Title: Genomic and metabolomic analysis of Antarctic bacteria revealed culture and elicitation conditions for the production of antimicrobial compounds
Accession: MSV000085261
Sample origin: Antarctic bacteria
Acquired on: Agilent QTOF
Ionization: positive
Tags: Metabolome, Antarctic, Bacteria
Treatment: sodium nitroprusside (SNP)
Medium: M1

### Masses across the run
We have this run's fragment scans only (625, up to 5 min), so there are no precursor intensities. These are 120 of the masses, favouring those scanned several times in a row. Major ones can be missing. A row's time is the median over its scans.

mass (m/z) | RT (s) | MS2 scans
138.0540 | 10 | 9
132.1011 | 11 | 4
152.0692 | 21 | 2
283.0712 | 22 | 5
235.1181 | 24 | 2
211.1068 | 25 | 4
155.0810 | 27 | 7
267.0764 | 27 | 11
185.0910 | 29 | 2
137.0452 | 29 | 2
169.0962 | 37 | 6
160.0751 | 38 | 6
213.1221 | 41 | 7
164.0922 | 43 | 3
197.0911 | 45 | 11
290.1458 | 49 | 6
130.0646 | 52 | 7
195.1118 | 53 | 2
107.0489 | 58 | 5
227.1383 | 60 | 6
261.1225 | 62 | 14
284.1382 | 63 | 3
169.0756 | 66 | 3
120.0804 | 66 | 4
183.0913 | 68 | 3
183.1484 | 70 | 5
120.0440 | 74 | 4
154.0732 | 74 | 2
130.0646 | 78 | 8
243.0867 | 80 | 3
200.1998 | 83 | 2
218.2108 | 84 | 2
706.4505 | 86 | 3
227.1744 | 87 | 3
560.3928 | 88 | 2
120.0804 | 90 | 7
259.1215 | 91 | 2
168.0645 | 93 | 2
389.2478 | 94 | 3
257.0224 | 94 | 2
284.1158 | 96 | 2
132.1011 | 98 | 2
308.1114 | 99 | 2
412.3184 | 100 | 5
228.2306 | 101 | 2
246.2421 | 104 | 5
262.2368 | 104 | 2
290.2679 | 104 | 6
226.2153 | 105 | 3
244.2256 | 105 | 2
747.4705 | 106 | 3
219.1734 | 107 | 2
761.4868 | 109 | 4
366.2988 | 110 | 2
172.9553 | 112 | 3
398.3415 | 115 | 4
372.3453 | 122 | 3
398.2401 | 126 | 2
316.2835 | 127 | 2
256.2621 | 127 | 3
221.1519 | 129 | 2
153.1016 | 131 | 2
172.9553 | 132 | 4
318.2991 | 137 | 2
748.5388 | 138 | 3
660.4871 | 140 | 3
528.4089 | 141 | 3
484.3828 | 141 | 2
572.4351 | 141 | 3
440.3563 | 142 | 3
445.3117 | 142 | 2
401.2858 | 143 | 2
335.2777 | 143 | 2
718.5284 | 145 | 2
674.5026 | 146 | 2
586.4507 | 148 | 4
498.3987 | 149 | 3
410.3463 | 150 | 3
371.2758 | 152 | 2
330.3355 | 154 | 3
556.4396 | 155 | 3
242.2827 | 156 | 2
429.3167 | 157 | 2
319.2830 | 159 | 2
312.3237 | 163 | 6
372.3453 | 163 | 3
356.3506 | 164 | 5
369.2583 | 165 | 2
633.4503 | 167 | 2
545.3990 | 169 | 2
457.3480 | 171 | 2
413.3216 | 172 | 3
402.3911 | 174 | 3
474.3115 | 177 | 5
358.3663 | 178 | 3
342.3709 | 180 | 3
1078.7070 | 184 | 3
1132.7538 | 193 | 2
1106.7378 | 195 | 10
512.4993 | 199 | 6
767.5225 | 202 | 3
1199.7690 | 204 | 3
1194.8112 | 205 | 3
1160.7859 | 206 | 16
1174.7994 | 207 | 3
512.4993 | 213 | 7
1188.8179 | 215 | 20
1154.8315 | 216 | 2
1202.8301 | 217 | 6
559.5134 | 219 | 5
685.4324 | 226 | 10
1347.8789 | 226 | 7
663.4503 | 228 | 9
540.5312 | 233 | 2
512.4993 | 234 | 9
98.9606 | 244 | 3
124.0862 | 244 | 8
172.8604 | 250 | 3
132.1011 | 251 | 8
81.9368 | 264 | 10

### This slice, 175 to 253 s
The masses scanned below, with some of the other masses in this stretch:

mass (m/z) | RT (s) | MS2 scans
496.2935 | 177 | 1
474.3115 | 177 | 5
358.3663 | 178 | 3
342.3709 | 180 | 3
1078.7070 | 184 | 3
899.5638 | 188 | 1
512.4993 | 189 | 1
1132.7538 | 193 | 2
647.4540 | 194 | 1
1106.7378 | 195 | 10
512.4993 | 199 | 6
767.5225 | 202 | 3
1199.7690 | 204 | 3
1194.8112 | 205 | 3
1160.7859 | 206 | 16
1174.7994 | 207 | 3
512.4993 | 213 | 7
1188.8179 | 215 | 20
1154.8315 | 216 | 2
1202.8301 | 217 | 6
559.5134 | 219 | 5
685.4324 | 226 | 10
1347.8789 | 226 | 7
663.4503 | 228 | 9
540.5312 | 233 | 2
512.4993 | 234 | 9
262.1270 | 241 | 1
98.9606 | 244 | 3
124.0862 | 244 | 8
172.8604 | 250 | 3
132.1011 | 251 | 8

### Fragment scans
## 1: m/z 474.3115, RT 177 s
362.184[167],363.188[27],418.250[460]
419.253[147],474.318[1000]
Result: Precursor loses C4H8 to 418.250. Formula candidates: C28H45NO3P+, score 0.11.

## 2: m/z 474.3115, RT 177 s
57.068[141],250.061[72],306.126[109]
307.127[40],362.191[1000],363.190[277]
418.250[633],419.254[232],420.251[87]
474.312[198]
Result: Ion formula probably C28H45NO3P+.

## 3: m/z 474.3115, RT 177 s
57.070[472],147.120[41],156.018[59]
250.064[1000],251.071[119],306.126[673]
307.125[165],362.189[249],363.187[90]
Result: C28H45NO3P+; most likely C28H44NO3P as [M+H]+. No structure assigned. Likely class: Benzene and substituted derivatives.
Possible structures for C28H44NO3P [M+H]+ (probability): CC(C)(C)c1ccc(OP(N)(=O)Oc2ccc(C(C)(C)C)cc2C(C)(C)C)c(C(C)(C)C)c1 (in silico), p=18%; none of these, p=82%
Fragment ions: 57.070: C4H9+; 306.126: C16H21NO3P+; 362.189: C20H29NO3P+

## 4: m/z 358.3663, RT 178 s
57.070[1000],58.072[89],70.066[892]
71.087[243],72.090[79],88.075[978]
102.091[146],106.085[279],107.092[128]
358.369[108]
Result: The ion is C22H48NO2+.
Fragment ions: 57.070: C4H9+; 71.087: C5H11+; 358.369: C22H48NO2+ (precursor)

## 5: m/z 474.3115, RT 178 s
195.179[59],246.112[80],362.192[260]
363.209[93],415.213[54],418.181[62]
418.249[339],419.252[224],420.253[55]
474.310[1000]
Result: Ion formula probably C28H45NO3P+. This scan alone may not settle the call.

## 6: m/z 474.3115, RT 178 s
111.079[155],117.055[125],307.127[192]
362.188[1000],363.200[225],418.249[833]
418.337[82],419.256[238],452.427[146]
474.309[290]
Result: Ion formula probably C28H45NO3P+.
Possible structures for C28H44NO3P [M+H]+ (probability): CC(C)(C)c1ccc(OP(N)(=O)Oc2ccc(C(C)(C)C)cc2C(C)(C)C)c(C(C)(C)C)c1 (in silico), p=13%; none of these, p=87%
Fragment ions: 362.188: C20H29NO3P+; 418.249: C24H37NO3P+ (C4H8 lost); 474.309: C28H45NO3P+ (precursor)

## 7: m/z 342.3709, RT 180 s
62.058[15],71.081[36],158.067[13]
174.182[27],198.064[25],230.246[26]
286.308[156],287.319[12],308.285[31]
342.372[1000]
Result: Ion formula probably C22H48NO+.
Fragment ions: 230.246: C14H32NO+; 286.308: C18H40NO+ (C4H8 lost); 342.372: C22H48NO+ (precursor)

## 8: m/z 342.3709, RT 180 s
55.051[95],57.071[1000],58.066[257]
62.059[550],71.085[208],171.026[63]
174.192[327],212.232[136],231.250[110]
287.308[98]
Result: C22H48NO+; most likely C22H47NO as [M+H]+. No structure assigned. Likely class: Organonitrogen compounds. This scan alone may not settle the call.
Possible structures for C22H47NO [M+H]+ (probability): CCCCCCCCCCCCN(CCO)CCCCCCCC (in silico), p=10%; none of these, p=90%
Fragment ions: 57.071: C4H9+; 58.066: C3H8N+; 62.059: C2H8NO+; 71.085: C5H11+

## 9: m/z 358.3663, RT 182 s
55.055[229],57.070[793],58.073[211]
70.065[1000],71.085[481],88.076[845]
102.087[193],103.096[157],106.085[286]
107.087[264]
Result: The ion is C22H48NO2+.
Fragment ions: 55.055: C4H7+; 57.070: C4H9+; 71.085: C5H11+

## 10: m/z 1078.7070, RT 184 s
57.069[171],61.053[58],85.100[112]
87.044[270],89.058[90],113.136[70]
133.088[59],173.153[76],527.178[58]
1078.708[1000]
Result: Fragments with one fitting formula: 89.058 C4H9O2+, 87.044 C4H7O2+, 85.100 C6H13+, 57.069 C4H9+. Often a marker: 89.058 (polyethylene glycol unit); isomers are possible.

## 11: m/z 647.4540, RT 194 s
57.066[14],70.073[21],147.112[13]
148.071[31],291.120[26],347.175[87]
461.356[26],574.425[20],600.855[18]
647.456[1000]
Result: The ion is C42H64O3P+. This scan alone may not settle the call.

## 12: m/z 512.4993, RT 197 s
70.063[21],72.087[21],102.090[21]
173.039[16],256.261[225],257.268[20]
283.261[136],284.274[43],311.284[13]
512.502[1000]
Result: The ion is C32H66NO3+.
Fragment ions: 70.063: C4H8N+; 102.090: C5H12NO+; 256.261: C16H34NO+; 283.261: C18H35O2+; 512.502: C32H66NO3+ (precursor)

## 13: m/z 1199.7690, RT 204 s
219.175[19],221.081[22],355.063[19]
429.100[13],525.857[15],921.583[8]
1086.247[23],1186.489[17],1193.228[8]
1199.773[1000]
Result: The ion is C73H108NaO12+. This scan alone may not settle the call.
Fragment ions: 219.175: C15H23O+; 221.081: C12H13O4+; 1199.773: C73H108NaO12+ (precursor)

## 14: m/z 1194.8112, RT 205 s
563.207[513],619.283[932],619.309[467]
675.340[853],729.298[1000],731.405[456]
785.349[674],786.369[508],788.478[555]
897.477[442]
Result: Ion formula probably C73H112NO12+. Another ion of the same compound would help confirm this. Some main peaks are unassigned, so the spectrum may be mixed.

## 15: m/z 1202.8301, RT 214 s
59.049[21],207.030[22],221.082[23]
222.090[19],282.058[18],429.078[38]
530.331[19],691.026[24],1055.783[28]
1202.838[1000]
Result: Fragments with one fitting formula: 59.049 C3H7O+.

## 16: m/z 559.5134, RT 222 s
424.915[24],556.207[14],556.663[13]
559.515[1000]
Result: The ion is C34H68N2NaO2+. Another ion of the same compound would help confirm this.

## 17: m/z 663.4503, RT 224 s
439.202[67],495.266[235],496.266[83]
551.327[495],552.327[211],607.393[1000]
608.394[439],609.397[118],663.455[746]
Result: Neutral formula C42H63O4P ([M+H]+); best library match Tris(2,4-di-tert-butylphenyl)phosphate, SMILES CC(C)(C)c1ccc(OP(=O)(Oc2ccc(C(C)(C)C)cc2C(C)(C)C)Oc2ccc(C(C)(C)C)cc2C(C)(C)C)c(C(C)(C)C)c1.
Fragment ions: 439.202: C26H32O4P+; 495.266: C30H40O4P+; 551.327: C34H48O4P+; 607.393: C38H56O4P+ (C4H8 lost); 663.455: C42H64O4P+ (precursor)

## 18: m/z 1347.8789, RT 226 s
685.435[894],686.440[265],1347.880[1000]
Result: Comes out with scan 17, and together they fit one molecule, C42H63O4P, as [M+H]+ there and [2M+Na]+ here. That would make the ion C84H126NaO8P2+.

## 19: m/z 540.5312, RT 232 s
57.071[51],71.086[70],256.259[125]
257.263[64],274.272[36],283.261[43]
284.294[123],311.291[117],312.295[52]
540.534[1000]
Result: The ion is C34H70NO3+.
Fragment ions: 57.071: C4H9+; 71.086: C5H11+; 274.272: C16H36NO2+; 283.261: C18H35O2+; 284.294: C18H38NO+; 311.291: C20H39O2+; 540.534: C34H70NO3+ (precursor)

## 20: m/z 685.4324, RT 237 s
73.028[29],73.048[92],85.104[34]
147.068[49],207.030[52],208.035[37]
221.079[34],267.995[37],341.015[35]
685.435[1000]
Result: This mass peaks at the same time as that of scan 17, and together they fit one molecule, C42H63O4P, as [M+H]+ there and [M+Na]+ here. From this scan alone: Fragments with one fitting formula: 73.028 C3H5O2+.

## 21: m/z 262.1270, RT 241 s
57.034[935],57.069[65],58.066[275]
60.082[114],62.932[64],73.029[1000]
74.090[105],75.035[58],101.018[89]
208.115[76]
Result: Ion formula probably C11H20NO6+.
Fragment ions: 57.034: C3H5O+; 57.069: C4H9+; 58.066: C3H8N+; 60.082: C3H10N+; 73.029: C3H5O2+

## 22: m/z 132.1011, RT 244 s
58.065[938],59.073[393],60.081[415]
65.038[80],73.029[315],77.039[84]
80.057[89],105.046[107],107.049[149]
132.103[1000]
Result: [M+H]+ of C6H13NO2; a weak lead is Beta-alanine betaine, C[N+](C)(C)CCC(=O)[O-] or something close to it.
Possible structures for C6H13NO2 [M+H]+ (probability): Beta-alanine betaine, C[N+](C)(C)CCC(=O)[O-], p=43%; none of these, p=57%
Fragment ions: 58.065: C3H8N+ (C3H6O2 lost); 60.081: C3H10N+ (C3H4O2 lost); 65.038: C5H5+; 73.029: C3H5O2+ (C3H9N lost); 132.103: C6H14NO2+ (precursor)

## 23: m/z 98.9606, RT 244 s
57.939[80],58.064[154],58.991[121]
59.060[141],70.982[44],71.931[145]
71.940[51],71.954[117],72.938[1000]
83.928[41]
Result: Reads as inorganic or metal-containing ion. This scan alone may not settle the call.

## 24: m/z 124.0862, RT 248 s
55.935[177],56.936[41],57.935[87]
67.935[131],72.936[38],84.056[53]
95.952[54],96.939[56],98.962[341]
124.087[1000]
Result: C6H10N3+; most likely C6H9N3 as [M+H]+. No structure assigned.

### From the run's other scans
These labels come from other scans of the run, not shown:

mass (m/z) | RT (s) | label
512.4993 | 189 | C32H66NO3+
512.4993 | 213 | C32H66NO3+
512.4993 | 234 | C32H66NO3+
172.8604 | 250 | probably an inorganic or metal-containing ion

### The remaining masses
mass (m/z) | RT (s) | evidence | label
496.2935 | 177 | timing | probably [M+Na]+ of the molecule that gives 474.3115 (C28H44NO3P)
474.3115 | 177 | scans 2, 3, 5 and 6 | probably C28H44NO3P [M+H]+
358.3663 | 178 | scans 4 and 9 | C22H48NO2+
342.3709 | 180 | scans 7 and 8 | probably C22H47NO [M+H]+
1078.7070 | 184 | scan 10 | no label
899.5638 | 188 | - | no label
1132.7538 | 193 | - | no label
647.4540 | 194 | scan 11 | probably C42H64O3P+
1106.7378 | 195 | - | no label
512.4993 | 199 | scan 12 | C32H66NO3+
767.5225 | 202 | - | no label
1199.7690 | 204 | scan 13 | probably C73H108NaO12+
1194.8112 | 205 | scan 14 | tentatively C73H112NO12+ (the spectrum may be mixed)
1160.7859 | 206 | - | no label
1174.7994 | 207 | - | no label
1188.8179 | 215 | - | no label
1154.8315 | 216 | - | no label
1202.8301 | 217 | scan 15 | no label
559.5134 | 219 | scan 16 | probably C34H68N2NaO2+
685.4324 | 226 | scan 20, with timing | probably [M+Na]+ of the molecule that gives 663.4503 (putatively Tris(2,4-di-tert-butylphenyl)phosphate), usually a lab contaminant
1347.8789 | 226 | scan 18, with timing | probably [2M+Na]+ of the molecule that gives 663.4503 (putatively Tris(2,4-di-tert-butylphenyl)phosphate), usually a lab contaminant
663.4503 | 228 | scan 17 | putatively Tris(2,4-di-tert-butylphenyl)phosphate, C42H63O4P [M+H]+, usually a lab contaminant
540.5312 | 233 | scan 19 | C34H70NO3+
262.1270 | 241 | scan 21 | tentatively C11H20NO6+
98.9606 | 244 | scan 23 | probably an inorganic or metal-containing ion
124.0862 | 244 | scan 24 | probably C6H9N3 [M+H]+
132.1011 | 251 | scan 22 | tentatively Beta-alanine betaine or an isomer, C6H13NO2 [M+H]+

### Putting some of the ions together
- At 177 s, 2 masses probably come from one molecule, C28H44NO3P: 474.3115 [M+H]+ and 496.2935 [M+Na]+.
- At 228 s, 3 masses probably come from one molecule, putatively Tris(2,4-di-tert-butylphenyl)phosphate (C42H63O4P), usually a lab contaminant: 663.4503 [M+H]+, 685.4324 [M+Na]+ and 1347.8789 [2M+Na]+.